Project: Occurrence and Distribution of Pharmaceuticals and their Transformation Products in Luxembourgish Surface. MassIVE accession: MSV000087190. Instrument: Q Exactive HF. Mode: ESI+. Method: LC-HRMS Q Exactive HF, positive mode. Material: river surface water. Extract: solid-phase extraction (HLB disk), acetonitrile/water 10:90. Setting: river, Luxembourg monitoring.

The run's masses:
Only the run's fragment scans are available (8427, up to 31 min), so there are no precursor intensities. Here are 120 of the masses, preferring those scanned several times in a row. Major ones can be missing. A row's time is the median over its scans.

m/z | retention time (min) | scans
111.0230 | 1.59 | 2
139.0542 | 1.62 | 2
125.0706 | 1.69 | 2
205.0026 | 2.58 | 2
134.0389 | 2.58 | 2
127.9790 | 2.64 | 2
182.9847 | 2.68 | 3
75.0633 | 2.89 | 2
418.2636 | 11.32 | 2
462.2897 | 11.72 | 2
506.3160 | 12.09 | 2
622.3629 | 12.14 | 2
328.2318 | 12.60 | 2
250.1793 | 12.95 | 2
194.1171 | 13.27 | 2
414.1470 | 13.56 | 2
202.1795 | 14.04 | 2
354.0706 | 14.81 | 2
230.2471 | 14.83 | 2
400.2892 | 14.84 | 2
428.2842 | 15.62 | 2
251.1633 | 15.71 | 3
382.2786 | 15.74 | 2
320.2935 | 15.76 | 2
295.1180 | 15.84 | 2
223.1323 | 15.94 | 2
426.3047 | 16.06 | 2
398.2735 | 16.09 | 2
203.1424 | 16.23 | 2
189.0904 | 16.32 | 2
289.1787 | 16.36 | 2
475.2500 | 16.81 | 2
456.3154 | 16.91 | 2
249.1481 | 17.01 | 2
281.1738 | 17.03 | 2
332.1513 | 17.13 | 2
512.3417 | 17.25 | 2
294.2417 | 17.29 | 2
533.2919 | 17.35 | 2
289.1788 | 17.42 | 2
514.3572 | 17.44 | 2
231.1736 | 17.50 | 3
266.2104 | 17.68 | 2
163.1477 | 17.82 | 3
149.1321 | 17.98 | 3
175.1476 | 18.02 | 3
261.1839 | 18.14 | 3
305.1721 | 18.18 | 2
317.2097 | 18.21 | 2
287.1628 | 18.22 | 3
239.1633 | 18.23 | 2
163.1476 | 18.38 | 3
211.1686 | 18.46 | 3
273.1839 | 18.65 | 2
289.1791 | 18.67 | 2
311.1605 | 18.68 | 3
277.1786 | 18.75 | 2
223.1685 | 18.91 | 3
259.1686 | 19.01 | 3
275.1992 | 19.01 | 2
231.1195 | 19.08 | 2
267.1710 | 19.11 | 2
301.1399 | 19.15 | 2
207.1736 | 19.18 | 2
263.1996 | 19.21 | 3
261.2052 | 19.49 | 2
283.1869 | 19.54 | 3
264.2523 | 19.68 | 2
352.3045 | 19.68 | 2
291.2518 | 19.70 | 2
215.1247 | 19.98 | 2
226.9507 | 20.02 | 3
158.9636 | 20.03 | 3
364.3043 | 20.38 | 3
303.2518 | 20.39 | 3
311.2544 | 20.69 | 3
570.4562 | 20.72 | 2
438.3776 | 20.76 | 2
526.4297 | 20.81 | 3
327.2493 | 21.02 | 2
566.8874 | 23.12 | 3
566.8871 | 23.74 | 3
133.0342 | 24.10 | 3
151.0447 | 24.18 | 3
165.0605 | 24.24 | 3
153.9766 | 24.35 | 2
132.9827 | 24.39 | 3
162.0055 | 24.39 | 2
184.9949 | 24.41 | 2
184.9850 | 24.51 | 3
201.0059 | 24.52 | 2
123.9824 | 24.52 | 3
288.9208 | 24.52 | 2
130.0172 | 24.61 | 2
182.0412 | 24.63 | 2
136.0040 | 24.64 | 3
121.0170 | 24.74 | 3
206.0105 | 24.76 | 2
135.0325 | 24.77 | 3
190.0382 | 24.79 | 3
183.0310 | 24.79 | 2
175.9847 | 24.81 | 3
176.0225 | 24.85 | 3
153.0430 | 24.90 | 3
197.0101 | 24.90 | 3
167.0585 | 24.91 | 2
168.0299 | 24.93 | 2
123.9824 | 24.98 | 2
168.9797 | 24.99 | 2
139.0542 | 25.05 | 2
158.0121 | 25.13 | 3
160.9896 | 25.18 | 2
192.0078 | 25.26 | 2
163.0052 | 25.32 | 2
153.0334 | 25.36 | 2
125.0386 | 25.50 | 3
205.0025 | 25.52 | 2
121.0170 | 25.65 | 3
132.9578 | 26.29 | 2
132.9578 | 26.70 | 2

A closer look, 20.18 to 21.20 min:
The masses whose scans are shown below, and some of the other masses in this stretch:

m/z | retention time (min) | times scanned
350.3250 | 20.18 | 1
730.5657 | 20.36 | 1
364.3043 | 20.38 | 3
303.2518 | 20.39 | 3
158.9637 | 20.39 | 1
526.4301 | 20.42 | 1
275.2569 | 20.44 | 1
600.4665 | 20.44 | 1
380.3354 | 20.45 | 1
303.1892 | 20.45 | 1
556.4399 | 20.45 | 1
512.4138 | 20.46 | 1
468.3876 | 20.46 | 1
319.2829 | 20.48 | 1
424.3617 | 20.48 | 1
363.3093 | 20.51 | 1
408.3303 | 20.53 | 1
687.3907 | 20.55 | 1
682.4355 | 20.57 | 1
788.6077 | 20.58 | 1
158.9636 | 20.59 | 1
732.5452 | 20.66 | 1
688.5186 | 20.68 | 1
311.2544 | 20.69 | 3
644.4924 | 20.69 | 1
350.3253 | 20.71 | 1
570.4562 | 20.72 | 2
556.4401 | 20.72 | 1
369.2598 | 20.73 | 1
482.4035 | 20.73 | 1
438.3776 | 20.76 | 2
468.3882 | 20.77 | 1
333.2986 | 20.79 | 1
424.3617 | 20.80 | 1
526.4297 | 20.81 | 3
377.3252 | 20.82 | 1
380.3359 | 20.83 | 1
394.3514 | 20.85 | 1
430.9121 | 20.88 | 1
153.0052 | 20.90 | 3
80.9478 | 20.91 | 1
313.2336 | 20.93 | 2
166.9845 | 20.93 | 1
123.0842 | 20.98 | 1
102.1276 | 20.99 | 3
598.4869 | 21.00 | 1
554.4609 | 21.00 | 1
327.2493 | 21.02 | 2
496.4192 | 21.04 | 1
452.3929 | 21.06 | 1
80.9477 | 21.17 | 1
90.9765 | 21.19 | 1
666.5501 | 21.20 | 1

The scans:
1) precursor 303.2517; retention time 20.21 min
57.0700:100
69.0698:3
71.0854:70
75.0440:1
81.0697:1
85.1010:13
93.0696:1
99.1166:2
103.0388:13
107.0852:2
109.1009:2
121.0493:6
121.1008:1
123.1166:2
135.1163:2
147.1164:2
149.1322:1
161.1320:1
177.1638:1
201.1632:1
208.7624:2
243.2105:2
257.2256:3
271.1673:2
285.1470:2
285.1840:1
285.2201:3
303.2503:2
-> Likely formula C17H34O4 ([M+H]+, ion C17H35O4+). Estimated probability 0.95.
Peak formulas, by exact mass: 57.0700 C4H9+ | 71.0854 C5H11+ | 85.1010 C6H13+ | 103.0388 C4H7O3+ | 121.0493 C4H9O4+ (loss of C13H26) | 303.2503 precursor

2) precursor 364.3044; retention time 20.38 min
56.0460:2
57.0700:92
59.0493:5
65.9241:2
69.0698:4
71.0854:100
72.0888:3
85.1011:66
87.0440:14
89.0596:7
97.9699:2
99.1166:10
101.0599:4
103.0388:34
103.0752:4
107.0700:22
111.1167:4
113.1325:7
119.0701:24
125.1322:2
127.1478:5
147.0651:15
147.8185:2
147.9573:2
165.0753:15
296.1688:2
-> Likely formula C19H38O5 ([M+NH4]+, ion C19H42NO5+). Estimated probability 0.95.
Ranked candidates for C19H38O5 [M+NH4]+: 0.36 2-[2-(2-tridecoxyethoxy)ethoxy]acetic acid, CCCCCCCCCCCCCOCCOCCOCC(=O)O | 0.64 none of these
Peak formulas, by exact mass: 57.0700 C4H9+ | 59.0493 C3H7O+ | 69.0698 C5H9+ | 71.0854 C5H11+ | 85.1011 C6H13+ | 87.0440 C4H7O2+ | 99.1166 C7H15+ | 103.0388 C4H7O3+ | 103.0752 C5H11O2+ | 107.0700 C4H11O3+ | 113.1325 C8H17+ | 119.0701 C5H11O3+ | 127.1478 C9H19+ | 147.0651 C6H11O4+ | 165.0753 C6H13O5+ (loss of C13H29N)

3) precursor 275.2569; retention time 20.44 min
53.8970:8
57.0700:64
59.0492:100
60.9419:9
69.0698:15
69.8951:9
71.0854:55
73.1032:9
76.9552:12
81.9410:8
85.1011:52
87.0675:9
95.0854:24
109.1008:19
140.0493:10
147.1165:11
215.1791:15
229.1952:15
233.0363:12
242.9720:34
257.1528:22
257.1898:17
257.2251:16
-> The ion is C16H35O3+. Estimated probability 0.91.
Peak formulas, by exact mass: 57.0700 C4H9+ | 59.0492 C3H7O+ | 69.0698 C5H9+ | 71.0854 C5H11+ | 85.1011 C6H13+ (loss of C10H22O3) | 95.0854 C7H11+ | 109.1008 C8H13+

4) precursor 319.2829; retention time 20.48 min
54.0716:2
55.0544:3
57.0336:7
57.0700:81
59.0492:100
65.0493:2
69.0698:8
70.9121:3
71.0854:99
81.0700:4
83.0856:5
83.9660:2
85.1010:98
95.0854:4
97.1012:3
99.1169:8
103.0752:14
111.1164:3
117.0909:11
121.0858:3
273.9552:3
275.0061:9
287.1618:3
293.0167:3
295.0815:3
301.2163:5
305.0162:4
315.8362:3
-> Likely formula C18H38O4 ([M+H]+, ion C18H39O4+). Estimated probability 0.98.
Peak formulas, by exact mass: 57.0336 C3H5O+ | 57.0700 C4H9+ | 59.0492 C3H7O+ | 69.0698 C5H9+ | 71.0854 C5H11+ | 83.0856 C6H11+ | 85.1010 C6H13+ | 99.1169 C7H15+ | 103.0752 C5H11O2+ | 117.0909 C6H13O2+

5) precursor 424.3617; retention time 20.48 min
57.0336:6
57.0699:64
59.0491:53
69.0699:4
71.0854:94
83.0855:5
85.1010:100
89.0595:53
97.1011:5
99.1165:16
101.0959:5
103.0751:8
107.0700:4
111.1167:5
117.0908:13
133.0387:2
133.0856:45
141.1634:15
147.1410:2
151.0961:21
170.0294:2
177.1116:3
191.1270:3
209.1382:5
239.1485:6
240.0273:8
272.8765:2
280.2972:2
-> Likely formula C22H46O6 ([M+NH4]+, ion C22H50NO6+). Estimated probability 0.93.
Peak formulas, by exact mass: 57.0336 C3H5O+ | 57.0699 C4H9+ | 59.0491 C3H7O+ | 69.0699 C5H9+ | 71.0854 C5H11+ | 83.0855 C6H11+ | 85.1010 C6H13+ | 97.1011 C7H13+ | 99.1165 C7H15+ | 101.0959 C6H13O+ | 103.0751 C5H11O2+ | 107.0700 C4H11O3+ | 111.1167 C8H15+ | 117.0908 C6H13O2+ | 141.1634 C10H21+ | 151.0961 C6H15O4+ | 209.1382 C9H21O5+ | 239.1485 C10H23O6+ (loss of C12H27N)

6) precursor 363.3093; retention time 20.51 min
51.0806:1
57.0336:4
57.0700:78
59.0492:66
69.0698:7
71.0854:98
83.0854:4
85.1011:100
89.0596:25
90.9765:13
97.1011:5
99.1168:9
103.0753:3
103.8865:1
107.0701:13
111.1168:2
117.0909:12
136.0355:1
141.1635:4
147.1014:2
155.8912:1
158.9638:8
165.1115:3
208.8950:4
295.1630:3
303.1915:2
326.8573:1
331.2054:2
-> Likely formula C20H42O5 ([M+H]+, ion C20H43O5+). Estimated probability 0.98. Class: Organooxygen compounds.
Ranked candidates for C20H42O5 [M+H]+: 0.15 CCCCCCCCCCOCC(C)OCC(C)OCCOCCO (in silico) | 0.85 none of these
Peak formulas, by exact mass: 57.0700 C4H9+ | 59.0492 C3H7O+ | 69.0698 C5H9+ | 71.0854 C5H11+ | 85.1011 C6H13+ | 97.1011 C7H13+ | 99.1168 C7H15+ | 107.0701 C4H11O3+ | 117.0909 C6H13O2+ | 141.1635 C10H21+

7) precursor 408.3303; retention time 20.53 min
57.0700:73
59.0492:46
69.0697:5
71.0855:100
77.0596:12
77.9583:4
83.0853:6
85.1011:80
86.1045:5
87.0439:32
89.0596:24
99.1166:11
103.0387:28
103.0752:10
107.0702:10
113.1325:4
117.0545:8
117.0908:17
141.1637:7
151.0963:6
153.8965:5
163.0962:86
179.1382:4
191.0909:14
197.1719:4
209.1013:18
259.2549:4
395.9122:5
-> Likely formula C21H42O6 ([M+NH4]+, ion C21H46NO6+). Estimated probability 0.95.
Peak formulas, by exact mass: 57.0700 C4H9+ | 59.0492 C3H7O+ | 69.0697 C5H9+ | 71.0855 C5H11+ | 77.0596 C3H9O2+ | 83.0853 C6H11+ | 85.1011 C6H13+ | 87.0439 C4H7O2+ | 99.1166 C7H15+ | 103.0387 C4H7O3+ | 103.0752 C5H11O2+ | 107.0702 C4H11O3+ | 113.1325 C8H17+ | 117.0545 C5H9O3+ | 117.0908 C6H13O2+ | 141.1637 C10H21+ | 151.0963 C6H15O4+ | 163.0962 C7H15O4+ | 191.0909 C8H15O5+ | 209.1013 C8H17O6+ (loss of C13H29N)

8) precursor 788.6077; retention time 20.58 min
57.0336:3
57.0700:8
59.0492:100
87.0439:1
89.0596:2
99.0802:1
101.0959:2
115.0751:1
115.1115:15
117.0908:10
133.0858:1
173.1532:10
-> Likely formula C40H82O13 ([M+NH4]+, ion C40H86NO13+). Estimated probability 0.88.
Ranked candidates for C40H82O13 [M+NH4]+: 0.40 CCCCOCC(C)OCC(C)OCC(C)OCC(C)OCC(C)OCC(C)OCC(C)OCC(C)OCC(C)OCC(C)OCC(C)OCC(C)O | 0.26 CCCCOC(C)COC(C)COC(C)COC(C)COC(C)COC(C)COC(C)COC(C)COC(C)COC(C)COC(C)COC(C)CO | 0.34 none of these
Peak formulas, by exact mass: 57.0700 C4H9+ | 59.0492 C3H7O+ | 115.1115 C7H15O+ | 117.0908 C6H13O2+ | 173.1532 C10H21O2+

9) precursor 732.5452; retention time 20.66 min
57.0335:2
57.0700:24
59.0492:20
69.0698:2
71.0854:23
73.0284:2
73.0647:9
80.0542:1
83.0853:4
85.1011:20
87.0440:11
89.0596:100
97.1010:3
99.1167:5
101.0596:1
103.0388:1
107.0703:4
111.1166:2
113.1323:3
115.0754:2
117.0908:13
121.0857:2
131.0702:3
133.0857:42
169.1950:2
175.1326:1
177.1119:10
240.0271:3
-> Likely formula C36H74O13 ([M+NH4]+, ion C36H78NO13+). Estimated probability 0.90. Class: Organooxygen compounds.
Ranked candidates for C36H74O13 [M+NH4]+: 0.46 CCCCCCCCCCCCOCCOCCOCCOCCOCCOCCOCCOCCOCCOCCOCCOCCO | 0.54 none of these
Peak formulas, by exact mass: 57.0700 C4H9+ | 59.0492 C3H7O+ | 71.0854 C5H11+ | 73.0647 C4H9O+ | 85.1011 C6H13+ | 87.0440 C4H7O2+ | 89.0596 C4H9O2+ | 99.1167 C7H15+ | 107.0703 C4H11O3+ | 117.0908 C6H13O2+ | 133.0857 C6H13O3+ | 177.1119 C8H17O4+

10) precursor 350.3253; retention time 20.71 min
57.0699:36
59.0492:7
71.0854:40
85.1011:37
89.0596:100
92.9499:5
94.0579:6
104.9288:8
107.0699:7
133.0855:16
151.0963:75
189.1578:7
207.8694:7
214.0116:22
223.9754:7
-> [M+NH4]+ of C19H40O4; a weak lead is 2-[2-(2-tridecoxyethoxy)ethoxy]ethanol, CCCCCCCCCCCCCOCCOCCOCCO or something close to it. Estimated probability 0.56.
Peak formulas, by exact mass: 57.0699 C4H9+ | 59.0492 C3H7O+ | 71.0854 C5H11+ | 85.1011 C6H13+ | 107.0699 C4H11O3+ | 151.0963 C6H15O4+ (loss of C13H29N)

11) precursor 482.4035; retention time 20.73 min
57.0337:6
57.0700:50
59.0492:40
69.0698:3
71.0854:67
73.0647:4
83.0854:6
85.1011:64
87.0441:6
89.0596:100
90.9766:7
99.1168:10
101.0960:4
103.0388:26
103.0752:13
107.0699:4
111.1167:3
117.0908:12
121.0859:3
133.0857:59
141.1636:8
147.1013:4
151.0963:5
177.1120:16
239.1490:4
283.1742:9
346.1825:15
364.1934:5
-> Likely formula C25H52O7 ([M+NH4]+, ion C25H56NO7+). Estimated probability 0.96.
Ranked candidates for C25H52O7 [M+NH4]+: 0.21 CCCCCCCCCCOCC(C)OCC(C)OCC(C)OCCOCCOCCO (in silico) | 0.03 CCCCCCCCCCCCCOCCOCCOCCOCCOCCOCCO | 0.76 none of these
Peak formulas, by exact mass: 57.0337 C3H5O+ | 57.0700 C4H9+ | 59.0492 C3H7O+ | 71.0854 C5H11+ | 73.0647 C4H9O+ | 83.0854 C6H11+ | 85.1011 C6H13+ | 87.0441 C4H7O2+ | 99.1168 C7H15+ | 101.0960 C6H13O+ | 103.0388 C4H7O3+ | 103.0752 C5H11O2+ | 107.0699 C4H11O3+ | 117.0908 C6H13O2+ | 141.1636 C10H21+ | 147.1013 C7H15O3+ | 151.0963 C6H15O4+ | 283.1742 C12H27O7+ (loss of C13H29N)

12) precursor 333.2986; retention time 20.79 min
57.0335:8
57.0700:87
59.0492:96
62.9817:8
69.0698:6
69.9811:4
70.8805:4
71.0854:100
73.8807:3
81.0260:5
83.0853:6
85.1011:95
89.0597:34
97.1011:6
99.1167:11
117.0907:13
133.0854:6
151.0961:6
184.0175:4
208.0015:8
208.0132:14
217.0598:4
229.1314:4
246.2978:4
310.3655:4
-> Elutes with scan 10, and together they fit one molecule, C19H40O4, as [M+NH4]+ there and [M+H]+ here. The ion is then C19H41O4+.
Peak formulas, by exact mass: 57.0335 C3H5O+ | 57.0700 C4H9+ | 59.0492 C3H7O+ | 69.0698 C5H9+ | 71.0854 C5H11+ | 83.0853 C6H11+ | 85.1011 C6H13+ | 97.1011 C7H13+ | 99.1167 C7H15+ | 117.0907 C6H13O2+ | 151.0961 C6H15O4+ (loss of C13H26)

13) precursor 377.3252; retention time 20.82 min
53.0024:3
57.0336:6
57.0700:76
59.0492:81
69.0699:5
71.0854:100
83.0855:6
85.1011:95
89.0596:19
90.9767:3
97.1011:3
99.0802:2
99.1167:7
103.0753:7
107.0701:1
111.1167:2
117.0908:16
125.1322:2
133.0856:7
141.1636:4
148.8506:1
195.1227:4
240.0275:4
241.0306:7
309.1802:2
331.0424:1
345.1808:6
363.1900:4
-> [M+H]+ of C21H44O5; a weak lead is 2-[2-[2-(2-tridecoxyethoxy)ethoxy]ethoxy]ethanol, CCCCCCCCCCCCCOCCOCCOCCOCCO or something close to it. Estimated probability 0.51.
Ranked candidates for C21H44O5 [M+H]+: 0.35 2-[2-[2-(2-tridecoxyethoxy)ethoxy]ethoxy]ethanol, CCCCCCCCCCCCCOCCOCCOCCOCCO | 0.65 none of these
Peak formulas, by exact mass: 57.0336 C3H5O+ | 57.0700 C4H9+ | 59.0492 C3H7O+ | 69.0699 C5H9+ | 71.0854 C5H11+ | 83.0855 C6H11+ | 85.1011 C6H13+ | 99.1167 C7H15+ | 103.0753 C5H11O2+ | 117.0908 C6H13O2+ | 141.1636 C10H21+ | 195.1227 C8H19O5+ (loss of C13H26)

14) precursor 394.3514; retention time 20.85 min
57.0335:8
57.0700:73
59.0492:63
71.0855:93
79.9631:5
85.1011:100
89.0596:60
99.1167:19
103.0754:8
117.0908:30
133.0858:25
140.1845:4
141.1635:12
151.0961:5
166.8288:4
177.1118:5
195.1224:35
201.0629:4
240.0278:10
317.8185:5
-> Elutes with scan 13, and the two masses fit one molecule, C21H44O5, as [M+H]+ there and [M+NH4]+ here. That would make the ion C21H48NO5+.
Peak formulas, by exact mass: 57.0335 C3H5O+ | 57.0700 C4H9+ | 59.0492 C3H7O+ | 71.0855 C5H11+ | 85.1011 C6H13+ | 99.1167 C7H15+ | 103.0754 C5H11O2+ | 117.0908 C6H13O2+ | 141.1635 C10H21+ | 151.0961 C6H15O4+ | 195.1224 C8H19O5+ (loss of C13H29N)

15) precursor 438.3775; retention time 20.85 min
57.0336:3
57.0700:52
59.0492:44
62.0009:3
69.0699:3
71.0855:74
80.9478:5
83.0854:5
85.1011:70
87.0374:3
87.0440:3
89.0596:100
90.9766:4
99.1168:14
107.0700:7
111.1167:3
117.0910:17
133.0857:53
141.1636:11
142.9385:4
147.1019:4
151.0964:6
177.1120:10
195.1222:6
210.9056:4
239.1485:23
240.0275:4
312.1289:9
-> Likely formula C23H48O6 ([M+NH4]+, ion C23H52NO6+). Estimated probability 0.88.
Peak formulas, by exact mass: 57.0700 C4H9+ | 59.0492 C3H7O+ | 71.0855 C5H11+ | 83.0854 C6H11+ | 85.1011 C6H13+ | 99.1168 C7H15+ | 107.0700 C4H11O3+ | 117.0910 C6H13O2+ | 141.1636 C10H21+ | 151.0964 C6H15O4+ | 195.1222 C8H19O5+ | 239.1485 C10H23O6+ (loss of C13H29N)

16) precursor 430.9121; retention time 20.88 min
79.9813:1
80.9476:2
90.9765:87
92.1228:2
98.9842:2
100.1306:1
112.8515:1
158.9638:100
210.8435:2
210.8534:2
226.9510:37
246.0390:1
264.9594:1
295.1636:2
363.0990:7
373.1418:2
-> Reads as salt cluster ion. Estimated probability 0.80.

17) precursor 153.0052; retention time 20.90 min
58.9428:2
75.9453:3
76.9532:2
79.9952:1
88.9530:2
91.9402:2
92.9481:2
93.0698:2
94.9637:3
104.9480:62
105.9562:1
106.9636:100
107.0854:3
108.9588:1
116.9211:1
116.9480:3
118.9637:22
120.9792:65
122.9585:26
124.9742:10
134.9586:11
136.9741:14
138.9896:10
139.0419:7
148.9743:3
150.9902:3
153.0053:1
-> Reads as inorganic or metal-containing ion. Estimated probability 0.80.

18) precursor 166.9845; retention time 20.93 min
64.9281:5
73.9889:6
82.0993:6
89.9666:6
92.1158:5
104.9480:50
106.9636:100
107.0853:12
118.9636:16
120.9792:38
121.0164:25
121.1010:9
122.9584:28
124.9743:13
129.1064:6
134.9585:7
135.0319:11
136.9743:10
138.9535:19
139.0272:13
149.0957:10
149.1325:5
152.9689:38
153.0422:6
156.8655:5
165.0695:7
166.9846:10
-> Reads as inorganic or metal-containing ion. Estimated probability 0.80.

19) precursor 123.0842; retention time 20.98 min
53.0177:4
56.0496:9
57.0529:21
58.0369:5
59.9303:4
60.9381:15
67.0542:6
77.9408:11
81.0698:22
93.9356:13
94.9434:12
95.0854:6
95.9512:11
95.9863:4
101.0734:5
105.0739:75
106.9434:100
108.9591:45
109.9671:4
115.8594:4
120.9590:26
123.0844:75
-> Reads as inorganic or metal-containing ion. This scan alone may not settle the call. Estimated probability 0.78.

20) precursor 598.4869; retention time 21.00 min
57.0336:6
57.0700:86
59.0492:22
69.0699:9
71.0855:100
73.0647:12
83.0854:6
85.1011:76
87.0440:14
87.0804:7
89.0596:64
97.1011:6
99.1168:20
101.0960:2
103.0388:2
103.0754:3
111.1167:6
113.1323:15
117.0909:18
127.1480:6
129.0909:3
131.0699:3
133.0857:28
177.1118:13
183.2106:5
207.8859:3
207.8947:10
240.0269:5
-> [M+NH4]+ of C31H64O9; a weak lead is CCCCCCCCCCCCCCCOCCOCCOCCOCCOCCOCCOCCOCCO or something close to it. Estimated probability 0.62.
Peak formulas, by exact mass: 57.0336 C3H5O+ | 57.0700 C4H9+ | 59.0492 C3H7O+ | 69.0699 C5H9+ | 71.0855 C5H11+ | 73.0647 C4H9O+ | 83.0854 C6H11+ | 85.1011 C6H13+ | 87.0440 C4H7O2+ | 87.0804 C5H11O+ | 97.1011 C7H13+ | 99.1168 C7H15+ | 111.1167 C8H15+ | 113.1323 C8H17+ | 117.0909 C6H13O2+ | 127.1480 C9H19+ | 183.2106 C13H27+

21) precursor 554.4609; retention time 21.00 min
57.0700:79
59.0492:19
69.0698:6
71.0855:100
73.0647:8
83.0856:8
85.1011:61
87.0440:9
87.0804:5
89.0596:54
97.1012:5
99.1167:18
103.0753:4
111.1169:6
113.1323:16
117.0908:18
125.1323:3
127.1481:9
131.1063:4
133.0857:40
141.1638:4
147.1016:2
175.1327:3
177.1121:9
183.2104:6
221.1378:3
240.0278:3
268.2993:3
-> Likely formula C29H60O8 ([M+NH4]+, ion C29H64NO8+). Estimated probability 0.98.
Ranked candidates for C29H60O8 [M+NH4]+: 0.24 CCCCCCCCCCCCOCC(C)OCC(C)OCC(C)OCCOCCOCCOCCO | 0.08 CCCCCCCCCCCCCOCC(C)OCC(C)OCCOCCOCCOCCOCCO | 0.06 CCCCCCCCCCCCCCOCC(C)OCCOCCOCCOCCOCCOCCO | 0.06 CCCCCCCCCCCCCCCOCCOCCOCCOCCOCCOCCOCCO | 0.04 CCCCCCCCCCCOCC(C)OCC(C)OCC(C)OCC(C)OCCOCCOCCO (in silico) | 0.52 none of these
Peak formulas, by exact mass: 57.0700 C4H9+ | 59.0492 C3H7O+ | 69.0698 C5H9+ | 71.0855 C5H11+ | 73.0647 C4H9O+ | 83.0856 C6H11+ | 85.1011 C6H13+ | 87.0440 C4H7O2+ | 87.0804 C5H11O+ | 97.1012 C7H13+ | 99.1167 C7H15+ | 111.1169 C8H15+ | 113.1323 C8H17+ | 117.0908 C6H13O2+ | 127.1481 C9H19+ | 131.1063 C7H15O2+ | 141.1638 C10H21+ | 183.2104 C13H27+

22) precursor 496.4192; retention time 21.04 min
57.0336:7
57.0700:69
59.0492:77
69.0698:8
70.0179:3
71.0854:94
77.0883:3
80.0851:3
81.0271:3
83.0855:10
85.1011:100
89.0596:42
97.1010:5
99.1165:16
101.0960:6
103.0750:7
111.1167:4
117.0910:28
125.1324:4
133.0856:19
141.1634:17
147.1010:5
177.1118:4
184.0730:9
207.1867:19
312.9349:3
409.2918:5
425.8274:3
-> Likely formula C26H54O7 ([M+NH4]+, ion C26H58NO7+). Estimated probability 0.92.
Ranked candidates for C26H54O7 [M+NH4]+: 0.21 CCCCCCCCCCOCC(C)OCC(C)OCC(C)OCC(C)OCCOCCO (in silico) | 0.79 none of these
Peak formulas, by exact mass: 57.0336 C3H5O+ | 57.0700 C4H9+ | 59.0492 C3H7O+ | 69.0698 C5H9+ | 71.0854 C5H11+ | 83.0855 C6H11+ | 85.1011 C6H13+ | 97.1010 C7H13+ | 99.1165 C7H15+ | 101.0960 C6H13O+ | 103.0750 C5H11O2+ | 111.1167 C8H15+ | 117.0910 C6H13O2+ | 125.1324 C9H17+ | 141.1634 C10H21+ | 147.1010 C7H15O3+

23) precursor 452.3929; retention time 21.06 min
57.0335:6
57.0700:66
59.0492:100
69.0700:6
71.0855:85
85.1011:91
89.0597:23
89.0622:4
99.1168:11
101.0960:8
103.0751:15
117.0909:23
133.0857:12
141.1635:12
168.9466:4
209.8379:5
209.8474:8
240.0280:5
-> [M+NH4]+ of C24H50O6; a weak lead is CCCCCCCCCCCCCCOCCOCCOCCOCCOCCO or something close to it. Estimated probability 0.51. Class: Organooxygen compounds.
Ranked candidates for C24H50O6 [M+NH4]+: 0.35 CCCCCCCCCCCCCCOCCOCCOCCOCCOCCO | 0.65 none of these
Peak formulas, by exact mass: 57.0335 C3H5O+ | 57.0700 C4H9+ | 59.0492 C3H7O+ | 69.0700 C5H9+ | 71.0855 C5H11+ | 85.1011 C6H13+ | 99.1168 C7H15+ | 101.0960 C6H13O+ | 103.0751 C5H11O2+ | 117.0909 C6H13O2+ | 141.1635 C10H21+

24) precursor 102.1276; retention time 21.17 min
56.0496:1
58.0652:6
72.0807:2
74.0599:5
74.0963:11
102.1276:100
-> [M+H]+ of C6H15N, probably Triethylamine, CCN(CC)CC. Estimated probability 0.76.
Ranked candidates for C6H15N [M+H]+: 0.76 Triethylamine, CCN(CC)CC | 0.24 none of these
Peak formulas, by exact mass: 58.0652 C3H8N+ (loss of C3H8) | 72.0807 C4H10N+ (loss of C2H6) | 74.0963 C4H12N+ (loss of C2H4) | 102.1276 precursor

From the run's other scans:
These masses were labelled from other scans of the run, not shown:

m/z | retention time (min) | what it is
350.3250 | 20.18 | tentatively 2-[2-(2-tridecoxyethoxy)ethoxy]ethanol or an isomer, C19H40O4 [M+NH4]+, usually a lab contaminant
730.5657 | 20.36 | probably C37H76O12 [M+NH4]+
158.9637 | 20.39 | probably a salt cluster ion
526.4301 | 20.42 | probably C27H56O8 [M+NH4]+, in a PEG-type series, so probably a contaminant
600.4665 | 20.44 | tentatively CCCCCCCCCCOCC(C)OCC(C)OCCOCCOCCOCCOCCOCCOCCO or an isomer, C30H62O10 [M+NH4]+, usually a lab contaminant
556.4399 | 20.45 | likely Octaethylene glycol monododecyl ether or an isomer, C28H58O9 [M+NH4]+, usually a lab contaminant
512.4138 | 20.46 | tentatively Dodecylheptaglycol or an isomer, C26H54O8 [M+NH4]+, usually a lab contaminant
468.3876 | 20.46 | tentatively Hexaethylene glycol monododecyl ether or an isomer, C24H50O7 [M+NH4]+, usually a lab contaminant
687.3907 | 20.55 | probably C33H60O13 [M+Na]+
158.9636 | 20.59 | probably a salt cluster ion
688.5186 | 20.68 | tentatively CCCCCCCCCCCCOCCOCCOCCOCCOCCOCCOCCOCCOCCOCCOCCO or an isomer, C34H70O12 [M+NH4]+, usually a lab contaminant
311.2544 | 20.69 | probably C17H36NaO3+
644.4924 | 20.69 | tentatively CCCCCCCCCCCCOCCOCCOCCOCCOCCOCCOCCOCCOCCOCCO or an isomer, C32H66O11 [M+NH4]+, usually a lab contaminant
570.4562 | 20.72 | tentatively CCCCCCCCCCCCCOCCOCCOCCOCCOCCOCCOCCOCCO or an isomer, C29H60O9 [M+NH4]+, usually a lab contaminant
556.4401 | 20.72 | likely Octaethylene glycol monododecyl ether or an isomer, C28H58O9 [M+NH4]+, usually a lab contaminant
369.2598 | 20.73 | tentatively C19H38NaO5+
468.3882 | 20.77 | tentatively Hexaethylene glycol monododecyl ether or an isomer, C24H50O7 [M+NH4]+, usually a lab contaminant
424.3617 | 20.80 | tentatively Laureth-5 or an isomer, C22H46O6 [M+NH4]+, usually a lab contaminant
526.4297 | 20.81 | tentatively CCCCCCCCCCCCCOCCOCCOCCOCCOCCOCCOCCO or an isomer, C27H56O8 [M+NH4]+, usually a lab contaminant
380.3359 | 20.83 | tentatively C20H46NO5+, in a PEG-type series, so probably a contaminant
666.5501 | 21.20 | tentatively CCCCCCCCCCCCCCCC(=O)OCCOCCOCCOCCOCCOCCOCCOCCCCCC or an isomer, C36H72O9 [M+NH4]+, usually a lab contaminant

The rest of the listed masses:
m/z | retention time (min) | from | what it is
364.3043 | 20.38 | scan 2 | probably C19H38O5 [M+NH4]+
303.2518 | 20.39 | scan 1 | probably C17H34O4 [M+H]+
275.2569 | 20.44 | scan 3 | C16H35O3+
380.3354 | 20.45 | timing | probably [M+NH4]+ of the molecule that gives 363.3093 (C20H42O5)
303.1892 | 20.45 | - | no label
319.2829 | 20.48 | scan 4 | probably C18H38O4 [M+H]+
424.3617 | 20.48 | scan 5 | probably C22H46O6 [M+NH4]+, in a PEG-type series, so probably a contaminant
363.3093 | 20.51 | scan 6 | probably C20H42O5 [M+H]+
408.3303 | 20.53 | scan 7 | probably C21H42O6 [M+NH4]+
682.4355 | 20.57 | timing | probably [M+NH4]+ of the molecule that gives 687.3907 (C33H60O13)
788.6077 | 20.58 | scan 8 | probably C40H82O13 [M+NH4]+
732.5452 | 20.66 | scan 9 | probably C36H74O13 [M+NH4]+, in a PEG-type series, so probably a contaminant
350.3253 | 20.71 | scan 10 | tentatively 2-[2-(2-tridecoxyethoxy)ethoxy]ethanol or an isomer, C19H40O4 [M+NH4]+, usually a lab contaminant
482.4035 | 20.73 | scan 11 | probably C25H52O7 [M+NH4]+, in a PEG-type series, so probably a contaminant
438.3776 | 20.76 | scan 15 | probably C23H48O6 [M+NH4]+, in a PEG-type series, so probably a contaminant
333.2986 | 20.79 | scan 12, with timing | probably [M+H]+ of the molecule that gives 350.3253 (tentatively 2-[2-(2-tridecoxyethoxy)ethoxy]ethanol or an isomer), usually a lab contaminant
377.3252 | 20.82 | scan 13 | tentatively 2-[2-[2-(2-tridecoxyethoxy)ethoxy]ethoxy]ethanol or an isomer, C21H44O5 [M+H]+, usually a lab contaminant
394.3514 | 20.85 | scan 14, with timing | probably [M+NH4]+ of the molecule that gives 377.3252 (C21H44O5), usually a lab contaminant
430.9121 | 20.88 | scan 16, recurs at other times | probably a salt cluster ion (perhaps background, or a peak's tail)
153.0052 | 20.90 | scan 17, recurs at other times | probably an inorganic or metal-containing ion (perhaps background, or a peak's tail)
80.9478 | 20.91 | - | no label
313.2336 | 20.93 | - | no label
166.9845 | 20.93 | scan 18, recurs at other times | probably an inorganic or metal-containing ion (perhaps background, or a peak's tail)
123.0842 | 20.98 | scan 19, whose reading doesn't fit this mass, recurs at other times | no label (perhaps background, or a peak's tail)
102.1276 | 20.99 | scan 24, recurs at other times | likely Triethylamine, C6H15N [M+H]+, usually a lab contaminant (perhaps background, or a peak's tail)
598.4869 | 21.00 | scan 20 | tentatively CCCCCCCCCCCCCCCOCCOCCOCCOCCOCCOCCOCCOCCO or an isomer, C31H64O9 [M+NH4]+, usually a lab contaminant
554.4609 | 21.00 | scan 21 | probably C29H60O8 [M+NH4]+
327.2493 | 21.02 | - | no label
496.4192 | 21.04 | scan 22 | probably C26H54O7 [M+NH4]+
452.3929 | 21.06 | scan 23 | tentatively CCCCCCCCCCCCCCOCCOCCOCCOCCOCCO or an isomer, C24H50O6 [M+NH4]+, usually a lab contaminant
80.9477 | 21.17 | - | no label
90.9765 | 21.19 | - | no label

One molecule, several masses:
- At 20.51 min, 2 masses probably come from one molecule, C20H42O5: 363.3093 [M+H]+ and 380.3354 [M+NH4]+.
- At 20.55 min, 2 masses probably come from one molecule, C33H60O13: 687.3907 [M+Na]+ and 682.4355 [M+NH4]+.
- At 20.71 min, 2 masses probably come from one molecule, tentatively 2-[2-(2-tridecoxyethoxy)ethoxy]ethanol or an isomer (C19H40O4), usually a lab contaminant: 350.3253 [M+NH4]+ and 333.2986 [M+H]+.
- At 20.82 min, 2 masses probably come from one molecule, tentatively 2-[2-[2-(2-tridecoxyethoxy)ethoxy]ethoxy]ethanol or an isomer (C21H44O5), usually a lab contaminant: 377.3252 [M+H]+ and 394.3514 [M+NH4]+.